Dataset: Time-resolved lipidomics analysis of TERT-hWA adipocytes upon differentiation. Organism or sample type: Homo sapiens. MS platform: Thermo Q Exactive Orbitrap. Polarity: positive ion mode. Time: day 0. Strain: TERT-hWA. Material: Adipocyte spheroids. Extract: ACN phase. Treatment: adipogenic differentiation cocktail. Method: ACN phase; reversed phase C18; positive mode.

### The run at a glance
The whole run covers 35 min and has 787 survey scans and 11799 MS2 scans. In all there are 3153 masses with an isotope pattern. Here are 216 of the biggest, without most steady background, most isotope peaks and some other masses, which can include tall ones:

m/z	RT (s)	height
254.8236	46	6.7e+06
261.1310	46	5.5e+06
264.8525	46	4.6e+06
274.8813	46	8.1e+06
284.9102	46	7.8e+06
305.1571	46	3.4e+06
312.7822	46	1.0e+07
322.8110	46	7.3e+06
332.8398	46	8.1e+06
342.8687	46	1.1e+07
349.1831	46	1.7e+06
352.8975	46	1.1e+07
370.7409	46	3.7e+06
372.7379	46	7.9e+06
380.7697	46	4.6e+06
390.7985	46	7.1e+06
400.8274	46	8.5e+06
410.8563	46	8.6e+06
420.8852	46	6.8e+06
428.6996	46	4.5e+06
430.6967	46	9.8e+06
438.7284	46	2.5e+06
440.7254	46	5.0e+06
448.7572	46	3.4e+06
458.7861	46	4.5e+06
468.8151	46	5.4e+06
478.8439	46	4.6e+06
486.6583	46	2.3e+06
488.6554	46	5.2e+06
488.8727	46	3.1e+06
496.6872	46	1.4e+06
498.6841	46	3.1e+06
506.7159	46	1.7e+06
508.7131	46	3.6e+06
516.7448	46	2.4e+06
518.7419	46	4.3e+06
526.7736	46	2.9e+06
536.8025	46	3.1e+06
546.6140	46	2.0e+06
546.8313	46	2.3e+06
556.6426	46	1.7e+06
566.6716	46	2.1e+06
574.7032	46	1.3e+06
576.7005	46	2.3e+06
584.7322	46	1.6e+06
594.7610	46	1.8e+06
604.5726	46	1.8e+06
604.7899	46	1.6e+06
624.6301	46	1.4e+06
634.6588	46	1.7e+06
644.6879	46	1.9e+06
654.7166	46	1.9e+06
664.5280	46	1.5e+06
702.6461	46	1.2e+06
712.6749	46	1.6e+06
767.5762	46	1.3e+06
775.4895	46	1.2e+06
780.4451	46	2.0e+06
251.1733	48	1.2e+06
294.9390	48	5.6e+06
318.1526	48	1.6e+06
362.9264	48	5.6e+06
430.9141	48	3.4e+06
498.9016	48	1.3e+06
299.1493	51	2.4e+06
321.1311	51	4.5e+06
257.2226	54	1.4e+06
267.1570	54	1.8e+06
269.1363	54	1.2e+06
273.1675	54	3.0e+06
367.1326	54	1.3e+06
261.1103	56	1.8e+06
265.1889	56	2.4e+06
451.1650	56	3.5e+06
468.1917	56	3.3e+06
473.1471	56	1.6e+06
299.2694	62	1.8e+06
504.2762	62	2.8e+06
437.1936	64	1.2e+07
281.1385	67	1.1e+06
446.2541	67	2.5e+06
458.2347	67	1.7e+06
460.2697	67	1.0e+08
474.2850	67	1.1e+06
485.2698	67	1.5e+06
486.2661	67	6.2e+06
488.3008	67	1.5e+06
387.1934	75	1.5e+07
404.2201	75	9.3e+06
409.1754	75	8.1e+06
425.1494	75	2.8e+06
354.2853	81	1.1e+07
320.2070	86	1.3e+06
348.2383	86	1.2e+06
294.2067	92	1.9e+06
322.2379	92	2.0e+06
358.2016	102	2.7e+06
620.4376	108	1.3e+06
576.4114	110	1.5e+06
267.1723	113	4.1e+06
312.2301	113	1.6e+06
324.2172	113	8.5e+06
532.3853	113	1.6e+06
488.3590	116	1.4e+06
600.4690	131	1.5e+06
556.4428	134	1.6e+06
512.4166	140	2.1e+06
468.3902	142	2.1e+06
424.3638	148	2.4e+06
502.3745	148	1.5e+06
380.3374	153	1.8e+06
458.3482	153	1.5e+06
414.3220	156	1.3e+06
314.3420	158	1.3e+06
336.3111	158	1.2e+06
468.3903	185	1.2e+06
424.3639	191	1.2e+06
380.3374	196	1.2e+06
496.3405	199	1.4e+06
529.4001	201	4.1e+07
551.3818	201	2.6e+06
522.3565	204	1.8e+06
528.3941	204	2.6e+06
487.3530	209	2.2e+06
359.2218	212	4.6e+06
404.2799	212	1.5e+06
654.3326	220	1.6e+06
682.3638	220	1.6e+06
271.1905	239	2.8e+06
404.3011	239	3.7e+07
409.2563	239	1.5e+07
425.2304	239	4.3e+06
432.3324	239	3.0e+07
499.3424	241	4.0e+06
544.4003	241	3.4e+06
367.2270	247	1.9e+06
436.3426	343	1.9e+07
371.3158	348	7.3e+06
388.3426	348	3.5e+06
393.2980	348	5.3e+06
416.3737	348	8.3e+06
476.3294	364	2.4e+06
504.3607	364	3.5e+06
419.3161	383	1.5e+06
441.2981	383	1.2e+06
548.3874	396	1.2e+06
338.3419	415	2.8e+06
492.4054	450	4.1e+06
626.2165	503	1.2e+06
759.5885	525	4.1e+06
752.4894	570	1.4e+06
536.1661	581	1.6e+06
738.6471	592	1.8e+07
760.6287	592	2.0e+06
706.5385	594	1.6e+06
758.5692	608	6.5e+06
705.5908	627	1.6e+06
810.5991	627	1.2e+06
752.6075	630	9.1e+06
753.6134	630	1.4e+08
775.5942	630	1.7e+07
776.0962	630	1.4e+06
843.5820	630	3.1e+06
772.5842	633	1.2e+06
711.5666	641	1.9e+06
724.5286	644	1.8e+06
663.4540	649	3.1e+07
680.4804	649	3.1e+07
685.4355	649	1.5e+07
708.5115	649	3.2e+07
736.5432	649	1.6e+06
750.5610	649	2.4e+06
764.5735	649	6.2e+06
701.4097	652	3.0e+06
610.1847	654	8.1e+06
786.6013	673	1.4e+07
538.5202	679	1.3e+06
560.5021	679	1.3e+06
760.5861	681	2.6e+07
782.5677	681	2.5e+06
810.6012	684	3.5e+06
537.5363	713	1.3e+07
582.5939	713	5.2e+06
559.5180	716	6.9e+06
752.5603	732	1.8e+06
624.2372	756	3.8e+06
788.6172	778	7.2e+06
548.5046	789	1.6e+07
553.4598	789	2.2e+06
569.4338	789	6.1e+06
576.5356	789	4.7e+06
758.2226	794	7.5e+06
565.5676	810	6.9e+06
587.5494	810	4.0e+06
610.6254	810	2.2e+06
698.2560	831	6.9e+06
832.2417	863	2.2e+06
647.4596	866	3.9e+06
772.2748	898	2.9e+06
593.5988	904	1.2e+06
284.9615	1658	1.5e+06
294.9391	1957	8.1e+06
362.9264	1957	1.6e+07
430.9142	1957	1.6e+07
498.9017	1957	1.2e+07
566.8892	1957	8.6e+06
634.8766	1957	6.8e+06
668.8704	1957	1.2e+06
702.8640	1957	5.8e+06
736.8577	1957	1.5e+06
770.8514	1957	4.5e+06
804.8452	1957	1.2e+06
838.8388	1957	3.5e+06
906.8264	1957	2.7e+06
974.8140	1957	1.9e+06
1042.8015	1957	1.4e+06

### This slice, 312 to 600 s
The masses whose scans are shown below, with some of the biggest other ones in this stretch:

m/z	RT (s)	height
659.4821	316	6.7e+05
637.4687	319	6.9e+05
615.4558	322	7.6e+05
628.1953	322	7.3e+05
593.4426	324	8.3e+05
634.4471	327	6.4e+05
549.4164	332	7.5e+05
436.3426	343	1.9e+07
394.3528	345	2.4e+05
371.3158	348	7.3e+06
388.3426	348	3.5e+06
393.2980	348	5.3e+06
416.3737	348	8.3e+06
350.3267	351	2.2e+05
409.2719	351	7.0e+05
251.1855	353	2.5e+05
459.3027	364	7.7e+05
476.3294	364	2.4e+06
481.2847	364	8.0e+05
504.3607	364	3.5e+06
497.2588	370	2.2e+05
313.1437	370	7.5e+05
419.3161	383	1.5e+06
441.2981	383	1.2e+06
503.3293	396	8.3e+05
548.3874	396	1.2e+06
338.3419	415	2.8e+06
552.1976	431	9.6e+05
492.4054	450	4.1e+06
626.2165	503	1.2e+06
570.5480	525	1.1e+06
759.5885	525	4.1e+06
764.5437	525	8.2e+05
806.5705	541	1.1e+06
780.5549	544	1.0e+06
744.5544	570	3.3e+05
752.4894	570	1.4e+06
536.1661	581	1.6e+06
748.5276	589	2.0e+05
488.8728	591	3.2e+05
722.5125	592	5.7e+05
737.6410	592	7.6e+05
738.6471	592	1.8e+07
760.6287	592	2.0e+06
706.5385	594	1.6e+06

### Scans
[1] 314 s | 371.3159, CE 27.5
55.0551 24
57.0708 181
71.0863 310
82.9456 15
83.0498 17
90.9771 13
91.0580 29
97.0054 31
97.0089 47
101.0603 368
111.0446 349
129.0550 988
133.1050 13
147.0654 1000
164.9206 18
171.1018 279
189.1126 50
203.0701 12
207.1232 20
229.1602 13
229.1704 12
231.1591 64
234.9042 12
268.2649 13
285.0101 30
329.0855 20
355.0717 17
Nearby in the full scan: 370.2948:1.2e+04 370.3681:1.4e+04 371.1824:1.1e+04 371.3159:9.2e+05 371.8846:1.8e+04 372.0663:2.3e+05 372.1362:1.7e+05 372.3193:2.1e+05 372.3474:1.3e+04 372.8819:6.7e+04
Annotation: Level 3: C22H42O4 | [M+H]+ | Di(2-ethylhexyl) adipate or isomer | C(C)C(CCCC)COC(=O)CCCCC(=O)OCC(CC)CCCC. (Lipids and lipid-like molecules / Fatty Acyls).
Peak assignments:
55.0551 C4H7+
57.0708 C4H9+
71.0863 C5H11+
101.0603 C5H9O2+
111.0446 C6H7O2+
129.0550 C6H9O3+
147.0654 C6H11O4+

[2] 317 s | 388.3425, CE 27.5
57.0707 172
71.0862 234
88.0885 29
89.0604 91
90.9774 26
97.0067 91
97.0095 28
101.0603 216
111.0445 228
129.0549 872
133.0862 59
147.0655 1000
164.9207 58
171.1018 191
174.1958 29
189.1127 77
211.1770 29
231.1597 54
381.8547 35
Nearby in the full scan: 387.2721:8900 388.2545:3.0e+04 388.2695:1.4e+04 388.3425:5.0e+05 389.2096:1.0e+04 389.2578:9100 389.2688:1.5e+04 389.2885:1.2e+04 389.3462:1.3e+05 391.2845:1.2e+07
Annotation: Appears at about the same time as scan 1, and the two masses fit one molecule, C22H42O4, as [M+H]+ there and [M+NH4]+ here. C22H42O4, seen as [M+NH4]+; assigned to Di(2-ethylhexyl) adipate, CCCCC(CC)COC(=O)CCCCC(=O)OCC(CC)CCCC. (p = 0.92). Likely class: Fatty Acyls.
Peak assignments:
57.0707 C4H9+
71.0862 C5H11+
101.0603 C5H9O2+
111.0445 C6H7O2+
129.0549 C6H9O3+
147.0655 C6H11O4+
171.1018 C9H15O3+
189.1127 C9H17O4+
231.1597 C12H23O4+
Possible structures for C22H42O4 [M+NH4]+ (probability):
0.92 Di(2-ethylhexyl) adipate, CCCCC(CC)COC(=O)CCCCC(=O)OCC(CC)CCCC
0.08 not listed

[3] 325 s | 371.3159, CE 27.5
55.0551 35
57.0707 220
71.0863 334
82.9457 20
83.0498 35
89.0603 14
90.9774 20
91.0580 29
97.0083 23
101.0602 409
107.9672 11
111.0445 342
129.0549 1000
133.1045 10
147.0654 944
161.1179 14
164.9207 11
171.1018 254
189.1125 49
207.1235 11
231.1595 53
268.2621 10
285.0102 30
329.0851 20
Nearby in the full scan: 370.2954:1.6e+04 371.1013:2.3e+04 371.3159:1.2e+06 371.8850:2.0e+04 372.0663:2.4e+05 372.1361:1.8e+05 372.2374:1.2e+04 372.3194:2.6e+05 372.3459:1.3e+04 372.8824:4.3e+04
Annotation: Appears at about the same time as scan 2, and together they fit one molecule, C22H42O4, as [M+NH4]+ there and [M+H]+ here. [M+H]+ of C22H42O4. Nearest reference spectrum Di(2-ethylhexyl) adipate, CCCCC(CC)COC(=O)CCCCC(=O)OCC(CC)CCCC; the fit is partial, so an isomer is as likely. (Fatty Acyls).
Peak assignments:
55.0551 C4H7+
57.0707 C4H9+
71.0863 C5H11+
101.0602 C5H9O2+
111.0445 C6H7O2+
129.0549 C6H9O3+
147.0654 C6H11O4+

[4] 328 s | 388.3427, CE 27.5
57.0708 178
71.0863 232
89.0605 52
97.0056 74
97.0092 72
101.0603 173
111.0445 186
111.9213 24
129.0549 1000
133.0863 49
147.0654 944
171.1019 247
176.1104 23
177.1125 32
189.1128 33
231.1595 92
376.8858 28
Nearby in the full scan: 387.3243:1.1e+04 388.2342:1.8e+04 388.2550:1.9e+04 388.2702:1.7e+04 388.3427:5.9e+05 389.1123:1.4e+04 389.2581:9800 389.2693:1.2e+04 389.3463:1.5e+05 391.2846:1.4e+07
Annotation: This mass peaks at the same time as that of scan 1, and together they fit one molecule, C22H42O4, as [M+H]+ there and [M+NH4]+ here. C22H42O4, seen as [M+NH4]+; assigned to Di(2-ethylhexyl) adipate, CCCCC(CC)COC(=O)CCCCC(=O)OCC(CC)CCCC. (p = 0.92). Likely class: Fatty Acyls.
Peak assignments:
57.0708 C4H9+
71.0863 C5H11+
101.0603 C5H9O2+
111.0445 C6H7O2+
129.0549 C6H9O3+
147.0654 C6H11O4+
171.1019 C9H15O3+
231.1595 C12H23O4+
Possible structures for C22H42O4 [M+NH4]+ (probability):
0.92 Di(2-ethylhexyl) adipate, CCCCC(CC)COC(=O)CCCCC(=O)OCC(CC)CCCC
0.08 not listed

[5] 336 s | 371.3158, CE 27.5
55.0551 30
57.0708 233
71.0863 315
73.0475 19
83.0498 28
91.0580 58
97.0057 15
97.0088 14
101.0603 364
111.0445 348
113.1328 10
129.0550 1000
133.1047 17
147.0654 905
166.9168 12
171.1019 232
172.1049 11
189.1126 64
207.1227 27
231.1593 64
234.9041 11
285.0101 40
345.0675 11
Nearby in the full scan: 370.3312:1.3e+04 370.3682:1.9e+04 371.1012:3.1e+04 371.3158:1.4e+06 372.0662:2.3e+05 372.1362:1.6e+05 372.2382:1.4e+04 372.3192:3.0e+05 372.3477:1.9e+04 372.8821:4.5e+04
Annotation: This mass peaks at the same time as that of scan 2, and the two masses fit one molecule, C22H42O4, as [M+NH4]+ there and [M+H]+ here. Formula C22H42O4, ion [M+H]+. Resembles Di(2-ethylhexyl) adipate (CCCCC(CC)COC(=O)CCCCC(=O)OCC(CC)CCCC) but not peak for peak; possibly an isomer. Class: Lipids and lipid-like molecules > Fatty Acyls.
Peak assignments:
55.0551 C4H7+
57.0708 C4H9+
71.0863 C5H11+
101.0603 C5H9O2+
111.0445 C6H7O2+
129.0550 C6H9O3+
147.0654 C6H11O4+

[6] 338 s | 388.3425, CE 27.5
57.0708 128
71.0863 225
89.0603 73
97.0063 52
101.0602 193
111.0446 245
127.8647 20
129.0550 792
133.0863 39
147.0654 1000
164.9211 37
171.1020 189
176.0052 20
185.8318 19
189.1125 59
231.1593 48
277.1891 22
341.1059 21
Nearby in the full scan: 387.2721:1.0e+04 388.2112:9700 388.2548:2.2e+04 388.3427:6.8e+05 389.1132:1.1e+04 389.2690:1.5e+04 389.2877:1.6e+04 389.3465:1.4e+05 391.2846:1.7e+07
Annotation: This mass peaks at the same time as that of scan 1, and the two masses fit one molecule, C22H42O4, as [M+H]+ there and [M+NH4]+ here. C22H42O4, seen as [M+NH4]+; assigned to Di(2-ethylhexyl) adipate, CCCCC(CC)COC(=O)CCCCC(=O)OCC(CC)CCCC. (p = 0.92). Likely class: Fatty Acyls.
Peak assignments:
57.0708 C4H9+
71.0863 C5H11+
101.0602 C5H9O2+
111.0446 C6H7O2+
129.0550 C6H9O3+
147.0654 C6H11O4+
171.1020 C9H15O3+
189.1125 C9H17O4+
231.1593 C12H23O4+
Possible structures for C22H42O4 [M+NH4]+ (probability):
0.92 Di(2-ethylhexyl) adipate, CCCCC(CC)COC(=O)CCCCC(=O)OCC(CC)CCCC
0.08 not listed

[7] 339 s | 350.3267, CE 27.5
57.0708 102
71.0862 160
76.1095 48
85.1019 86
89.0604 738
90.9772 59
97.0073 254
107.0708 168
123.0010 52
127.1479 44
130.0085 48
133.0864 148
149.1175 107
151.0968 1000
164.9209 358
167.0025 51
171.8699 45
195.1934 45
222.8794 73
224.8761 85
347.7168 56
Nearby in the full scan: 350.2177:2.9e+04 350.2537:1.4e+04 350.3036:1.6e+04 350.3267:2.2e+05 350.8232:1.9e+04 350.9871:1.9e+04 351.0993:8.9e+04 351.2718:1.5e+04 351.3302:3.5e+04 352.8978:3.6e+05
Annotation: Likely formula C19H40O4 ([M+NH4]+, ion C19H44NO4+). (p = 0.93). Likely class: Organooxygen compounds.
Peak assignments:
57.0708 C4H9+
71.0862 C5H11+
85.1019 C6H13+
107.0708 C4H11O3+
127.1479 C9H19+
149.1175 C7H17O3+
151.0968 C6H15O4+
Possible structures for C19H40O4 [M+NH4]+ (probability):
0.49 2-[2-(2-tridecoxyethoxy)ethoxy]ethanol, CCCCCCCCCCCCCOCCOCCOCCO
0.05 2-[2-(2-tridecan-2-yloxyethoxy)ethoxy]ethanol, CCCCCCCCCCCC(C)OCCOCCOCCO
0.46 not listed

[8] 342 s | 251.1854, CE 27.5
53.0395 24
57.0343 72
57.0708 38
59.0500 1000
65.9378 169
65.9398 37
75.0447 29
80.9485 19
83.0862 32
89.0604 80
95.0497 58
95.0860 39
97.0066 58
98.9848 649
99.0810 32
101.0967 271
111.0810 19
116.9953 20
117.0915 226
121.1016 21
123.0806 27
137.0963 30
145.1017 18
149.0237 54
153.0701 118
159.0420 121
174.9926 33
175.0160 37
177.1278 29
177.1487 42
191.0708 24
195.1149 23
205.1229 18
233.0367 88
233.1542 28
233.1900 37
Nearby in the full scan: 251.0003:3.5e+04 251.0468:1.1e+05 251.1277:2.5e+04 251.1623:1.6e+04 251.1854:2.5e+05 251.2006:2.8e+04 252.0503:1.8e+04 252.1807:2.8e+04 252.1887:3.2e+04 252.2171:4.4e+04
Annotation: Likely formula C12H26O5 ([M+H]+, ion C12H27O5+). (p = 0.97). Likely class: Organooxygen compounds.
Peak assignments:
57.0343 C3H5O+
59.0500 C3H7O+
89.0604 C4H9O2+
95.0497 C6H7O+
101.0967 C6H13O+
117.0915 C6H13O2+
177.1487 C9H21O3+
Possible structures for C12H26O5 [M+H]+ (probability):
0.31 Tetrapropylene glycol, CC(O)COC(C)COC(C)COC(C)CO
0.06 1-[2-[2-(2-hydroxypropoxy)propoxy]propoxy]propan-2-ol, CC(O)COCC(C)OCC(C)OCC(C)O
0.05 3-[3-[3-(3-hydroxypropoxy)propoxy]propoxy]propan-1-ol, OCCCOCCCOCCCOCCCO
0.03 CC(O)COC(C)COCC(C)OCC(C)O
0.55 not listed

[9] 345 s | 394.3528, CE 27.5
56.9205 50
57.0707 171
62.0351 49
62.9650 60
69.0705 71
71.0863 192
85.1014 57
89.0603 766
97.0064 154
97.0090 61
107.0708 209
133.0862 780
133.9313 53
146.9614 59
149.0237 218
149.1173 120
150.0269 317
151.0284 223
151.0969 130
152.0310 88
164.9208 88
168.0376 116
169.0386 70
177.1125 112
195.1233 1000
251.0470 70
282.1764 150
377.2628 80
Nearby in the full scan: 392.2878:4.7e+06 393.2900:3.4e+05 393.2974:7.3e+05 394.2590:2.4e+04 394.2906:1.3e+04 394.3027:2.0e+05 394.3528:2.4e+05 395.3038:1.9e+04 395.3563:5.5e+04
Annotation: Likely formula C21H44O5 ([M+NH4]+, ion C21H48NO5+). (p = 0.91). Likely class: Organooxygen compounds.
Peak assignments:
57.0707 C4H9+
69.0705 C5H9+
71.0863 C5H11+
85.1014 C6H13+
107.0708 C4H11O3+
149.1173 C7H17O3+
151.0969 C6H15O4+
195.1233 C8H19O5+
Possible structures for C21H44O5 [M+NH4]+ (probability):
0.13 2-[2-[2-(2-tridecoxyethoxy)ethoxy]ethoxy]ethanol, CCCCCCCCCCCCCOCCOCCOCCOCCO
0.06 2-[2-[2-(2-tridecan-7-yloxyethoxy)ethoxy]ethoxy]ethanol, CCCCCCC(CCCCCC)OCCOCCOCCOCCO
0.04 CCCCCCCCCCCC(C)OCCOCCOCCOCCO (in silico)
0.77 not listed

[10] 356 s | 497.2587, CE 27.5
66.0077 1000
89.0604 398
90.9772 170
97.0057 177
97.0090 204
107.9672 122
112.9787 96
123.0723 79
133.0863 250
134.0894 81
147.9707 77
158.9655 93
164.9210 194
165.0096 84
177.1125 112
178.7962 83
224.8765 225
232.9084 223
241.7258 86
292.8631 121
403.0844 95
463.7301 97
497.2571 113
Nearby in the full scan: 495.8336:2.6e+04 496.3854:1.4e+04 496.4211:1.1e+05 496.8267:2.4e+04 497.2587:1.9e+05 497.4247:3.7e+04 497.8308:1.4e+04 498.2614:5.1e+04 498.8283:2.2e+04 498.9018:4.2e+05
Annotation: Best ion formula, uncertain: C28H43KO3P+. This ion alone may not settle the call. Much of the strong signal is not assigned to this ion.

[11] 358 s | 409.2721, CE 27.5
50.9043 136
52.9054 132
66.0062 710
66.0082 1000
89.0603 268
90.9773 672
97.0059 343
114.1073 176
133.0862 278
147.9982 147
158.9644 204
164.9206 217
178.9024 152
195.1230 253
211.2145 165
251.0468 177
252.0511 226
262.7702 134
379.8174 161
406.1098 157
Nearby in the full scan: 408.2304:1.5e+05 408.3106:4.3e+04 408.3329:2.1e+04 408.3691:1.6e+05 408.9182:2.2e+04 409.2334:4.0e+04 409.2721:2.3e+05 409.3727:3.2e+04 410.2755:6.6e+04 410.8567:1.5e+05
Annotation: This mass peaks at the same time as that of scan 2, and together they fit one molecule, C22H42O4, as [M+NH4]+ there and [M+K]+ here. That would make the ion C22H42KO4+.

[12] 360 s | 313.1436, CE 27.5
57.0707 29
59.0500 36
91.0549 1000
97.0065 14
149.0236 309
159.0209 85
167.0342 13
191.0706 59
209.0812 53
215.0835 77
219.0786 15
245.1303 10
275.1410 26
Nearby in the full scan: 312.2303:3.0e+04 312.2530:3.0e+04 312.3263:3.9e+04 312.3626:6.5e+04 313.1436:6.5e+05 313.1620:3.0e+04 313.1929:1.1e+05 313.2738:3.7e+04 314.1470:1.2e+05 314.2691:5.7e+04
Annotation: [M+H]+ of C19H20O4; probably Benzyl butyl phthalate, CCCCOC(=O)c1ccccc1C(=O)OCc1ccccc1 or a near isomer. (p = 0.83). Likely class: Benzene and substituted derivatives.
Peak assignments:
91.0549 C7H7+
149.0236 C8H5O3+
191.0706 C11H11O3+
209.0812 C11H13O4+

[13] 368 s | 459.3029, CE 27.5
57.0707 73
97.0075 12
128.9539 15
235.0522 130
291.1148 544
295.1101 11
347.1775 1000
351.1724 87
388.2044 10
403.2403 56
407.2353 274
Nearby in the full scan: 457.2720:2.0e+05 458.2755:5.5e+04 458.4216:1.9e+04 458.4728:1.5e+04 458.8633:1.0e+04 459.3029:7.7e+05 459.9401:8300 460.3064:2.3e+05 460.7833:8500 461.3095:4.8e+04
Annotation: This mass peaks at the same time as that of scan 10, and together they fit one molecule, C28H43O3P, as [M+K]+ there and [M+H]+ here. Tentatively bis(2,4-ditert-butylphenyl) hydrogen phosphite, CC(C)(C)c1ccc(OP(O)Oc2ccc(C(C)(C)C)cc2C(C)(C)C)c(C(C)(C)C)c1 (C28H43O3P, [M+H]+). (p = 0.60). Likely class: Benzene and substituted derivatives.
Peak assignments:
57.0707 C4H9+
235.0522 C12H12O3P+
291.1148 C16H20O3P+
347.1775 C20H28O3P+
403.2403 C24H36O3P+
Possible structures for C28H43O3P [M+H]+ (probability):
0.60 bis(2,4-ditert-butylphenyl) hydrogen phosphite, CC(C)(C)c1ccc(OP(O)Oc2ccc(C(C)(C)C)cc2C(C)(C)C)c(C(C)(C)C)c1
0.40 not listed

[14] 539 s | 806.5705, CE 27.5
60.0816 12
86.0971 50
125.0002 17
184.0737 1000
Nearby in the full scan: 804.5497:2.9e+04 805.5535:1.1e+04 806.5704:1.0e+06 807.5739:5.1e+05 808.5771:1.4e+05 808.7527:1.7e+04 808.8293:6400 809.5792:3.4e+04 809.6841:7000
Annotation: [M+H]+ of PC 38:6, C46H80NO8P. (p = 0.97).
Peak assignments:
86.0971 C5H12N+
184.0737 C5H15NO4P+

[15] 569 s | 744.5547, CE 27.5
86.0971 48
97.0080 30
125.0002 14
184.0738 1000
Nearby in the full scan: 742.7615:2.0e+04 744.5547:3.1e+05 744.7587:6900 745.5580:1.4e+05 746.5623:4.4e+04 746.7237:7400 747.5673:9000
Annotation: Likely formula C41H78NO8P ([M+H]+, ion C41H79NO8P+). (p = 1.00). Likely class: Glycerophospholipids.
Peak assignments:
86.0971 C5H12N+
184.0738 C5H15NO4P+

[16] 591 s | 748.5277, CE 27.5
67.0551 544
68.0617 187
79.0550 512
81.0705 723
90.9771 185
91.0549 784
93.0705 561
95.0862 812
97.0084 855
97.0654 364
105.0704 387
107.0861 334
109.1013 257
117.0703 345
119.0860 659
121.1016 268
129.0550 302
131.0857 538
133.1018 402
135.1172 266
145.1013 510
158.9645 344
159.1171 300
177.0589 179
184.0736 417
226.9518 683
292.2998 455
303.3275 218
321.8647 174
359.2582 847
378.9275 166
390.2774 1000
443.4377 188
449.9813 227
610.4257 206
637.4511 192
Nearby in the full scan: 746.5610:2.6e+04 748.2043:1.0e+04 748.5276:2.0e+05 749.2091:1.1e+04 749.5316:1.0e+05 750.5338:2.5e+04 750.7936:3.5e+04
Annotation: Ion formula C43H75NO7P+; adduct and structure open. (p = 0.90). Likely class: Glycerophospholipids.
Peak assignments:
67.0551 C5H7+
79.0550 C6H7+
81.0705 C6H9+
91.0549 C7H7+
93.0705 C7H9+
95.0862 C7H11+
97.0654 C6H9O+
105.0704 C8H9+
107.0861 C8H11+
109.1013 C8H13+
117.0703 C9H9+
119.0860 C9H11+
121.1016 C9H13+
129.0550 C6H9O3+
131.0857 C10H11+
133.1018 C10H13+
135.1172 C10H15+
145.1013 C11H13+
159.1171 C12H15+
184.0736 C5H15NO4P+
292.2998 C20H38N+
359.2582 C23H35O3+
390.2774 C20H41NO4P+
610.4257 C34H61NO6P+

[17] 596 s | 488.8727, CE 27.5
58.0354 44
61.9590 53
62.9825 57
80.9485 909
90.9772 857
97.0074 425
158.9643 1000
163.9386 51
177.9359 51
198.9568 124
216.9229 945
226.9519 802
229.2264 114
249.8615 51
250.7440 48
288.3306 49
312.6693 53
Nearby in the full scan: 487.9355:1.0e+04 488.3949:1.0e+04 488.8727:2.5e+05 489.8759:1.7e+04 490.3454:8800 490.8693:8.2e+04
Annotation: Likely inorganic or metal-containing ion. (p = 0.80)

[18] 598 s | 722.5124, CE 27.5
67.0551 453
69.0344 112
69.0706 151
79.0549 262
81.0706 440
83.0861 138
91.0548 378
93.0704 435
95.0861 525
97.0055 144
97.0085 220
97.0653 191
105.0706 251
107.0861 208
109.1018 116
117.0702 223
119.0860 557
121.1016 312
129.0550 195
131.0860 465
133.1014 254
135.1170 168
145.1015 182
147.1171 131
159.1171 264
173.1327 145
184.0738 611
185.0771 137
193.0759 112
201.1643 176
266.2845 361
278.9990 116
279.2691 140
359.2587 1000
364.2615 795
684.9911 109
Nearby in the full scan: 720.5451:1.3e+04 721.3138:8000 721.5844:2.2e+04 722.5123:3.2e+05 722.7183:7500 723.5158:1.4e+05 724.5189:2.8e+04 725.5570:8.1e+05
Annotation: Best ion formula, uncertain: C41H73NO7P+. (p = 0.89). Likely class: Glycerophospholipids.
Peak assignments:
67.0551 C5H7+
69.0344 C4H5O+
69.0706 C5H9+
79.0549 C6H7+
81.0706 C6H9+
83.0861 C6H11+
91.0548 C7H7+
93.0704 C7H9+
95.0861 C7H11+
97.0055 CH6O3P+
97.0653 C6H9O+
105.0706 C8H9+
107.0861 C8H11+
109.1018 C8H13+
117.0702 C9H9+
119.0860 C9H11+
121.1016 C9H13+
129.0550 C6H9O3+
131.0860 C10H11+
133.1014 C10H13+
135.1170 C10H15+
145.1015 C11H13+
147.1171 C11H15+
159.1171 C12H15+
173.1327 C13H17+
184.0738 C5H15NO4P+
201.1643 C15H21+
266.2845 C18H36N+
279.2691 C19H35O+
359.2587 C23H35O3+
364.2615 C18H39NO4P+

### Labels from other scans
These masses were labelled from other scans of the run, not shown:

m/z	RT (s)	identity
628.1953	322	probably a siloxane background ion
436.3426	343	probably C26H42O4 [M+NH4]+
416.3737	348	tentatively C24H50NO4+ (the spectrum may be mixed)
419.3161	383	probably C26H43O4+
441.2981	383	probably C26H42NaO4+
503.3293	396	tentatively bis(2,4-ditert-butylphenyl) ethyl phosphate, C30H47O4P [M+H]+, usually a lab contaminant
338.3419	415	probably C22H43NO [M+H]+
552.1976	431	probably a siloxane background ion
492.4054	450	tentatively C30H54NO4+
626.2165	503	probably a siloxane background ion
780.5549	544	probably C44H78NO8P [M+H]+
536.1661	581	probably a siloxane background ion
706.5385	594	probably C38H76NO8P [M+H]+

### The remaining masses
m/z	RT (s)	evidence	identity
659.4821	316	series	likely an ethoxylated polymer, in a series with steps of C2H4O
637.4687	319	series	likely an ethoxylated polymer, in a series with steps of C2H4O
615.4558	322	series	likely an ethoxylated polymer, in a series with steps of C2H4O
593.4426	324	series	likely an ethoxylated polymer, in a series with steps of C2H4O
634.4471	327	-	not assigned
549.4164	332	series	likely an ethoxylated polymer, in a series with steps of C2H4O
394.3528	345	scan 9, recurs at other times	probably C21H44O5 [M+NH4]+ (perhaps background, or a peak's tail)
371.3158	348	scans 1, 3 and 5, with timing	probably [M+H]+ of the molecule that gives 388.3426 (Di(2-ethylhexyl) adipate), usually a lab contaminant
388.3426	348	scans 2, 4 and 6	Di(2-ethylhexyl) adipate, C22H42O4 [M+NH4]+, usually a lab contaminant
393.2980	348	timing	probably [M+Na]+ of the molecule that gives 388.3426 (Di(2-ethylhexyl) adipate), usually a lab contaminant
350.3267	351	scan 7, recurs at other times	probably C19H40O4 [M+NH4]+ (perhaps background, or a peak's tail)
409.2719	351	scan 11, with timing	probably [M+K]+ of the molecule that gives 388.3426 (Di(2-ethylhexyl) adipate), usually a lab contaminant
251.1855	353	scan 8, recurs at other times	probably C12H26O5 [M+H]+ (perhaps background, or a peak's tail)
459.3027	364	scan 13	tentatively bis(2,4-ditert-butylphenyl) hydrogen phosphite, C28H43O3P [M+H]+, usually a lab contaminant
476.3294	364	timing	probably [M+NH4]+ of the molecule that gives 459.3027 (C28H43O3P), usually a lab contaminant
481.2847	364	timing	probably [M+Na]+ of the molecule that gives 459.3027 (C28H43O3P), usually a lab contaminant
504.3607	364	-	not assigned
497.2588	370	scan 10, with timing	probably [M+K]+ of the molecule that gives 459.3027 (C28H43O3P), usually a lab contaminant
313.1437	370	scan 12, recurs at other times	likely Benzyl butyl phthalate or an isomer, C19H20O4 [M+H]+, usually a lab contaminant (perhaps background, or a peak's tail)
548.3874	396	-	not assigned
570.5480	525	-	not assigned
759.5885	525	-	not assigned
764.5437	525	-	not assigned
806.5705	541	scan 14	PC 38:6, C46H80NO8P [M+H]+
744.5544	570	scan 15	probably C41H78NO8P [M+H]+
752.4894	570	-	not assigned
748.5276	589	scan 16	C43H75NO7P+
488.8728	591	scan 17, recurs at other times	probably an inorganic or metal-containing ion (perhaps background, or a peak's tail)
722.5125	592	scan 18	tentatively C41H73NO7P+
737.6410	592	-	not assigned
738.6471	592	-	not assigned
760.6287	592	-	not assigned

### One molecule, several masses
- At 348 s, 4 masses probably come from one molecule, Di(2-ethylhexyl) adipate (C22H42O4), usually a lab contaminant: 388.3426 [M+NH4]+, 371.3158 [M+H]+, 393.2980 [M+Na]+ and 409.2719 [M+K]+.
- At 364 s, 4 masses probably come from one molecule, tentatively bis(2,4-ditert-butylphenyl) hydrogen phosphite (C28H43O3P), usually a lab contaminant: 459.3027 [M+H]+, 481.2847 [M+Na]+, 476.3294 [M+NH4]+ and 497.2588 [M+K]+.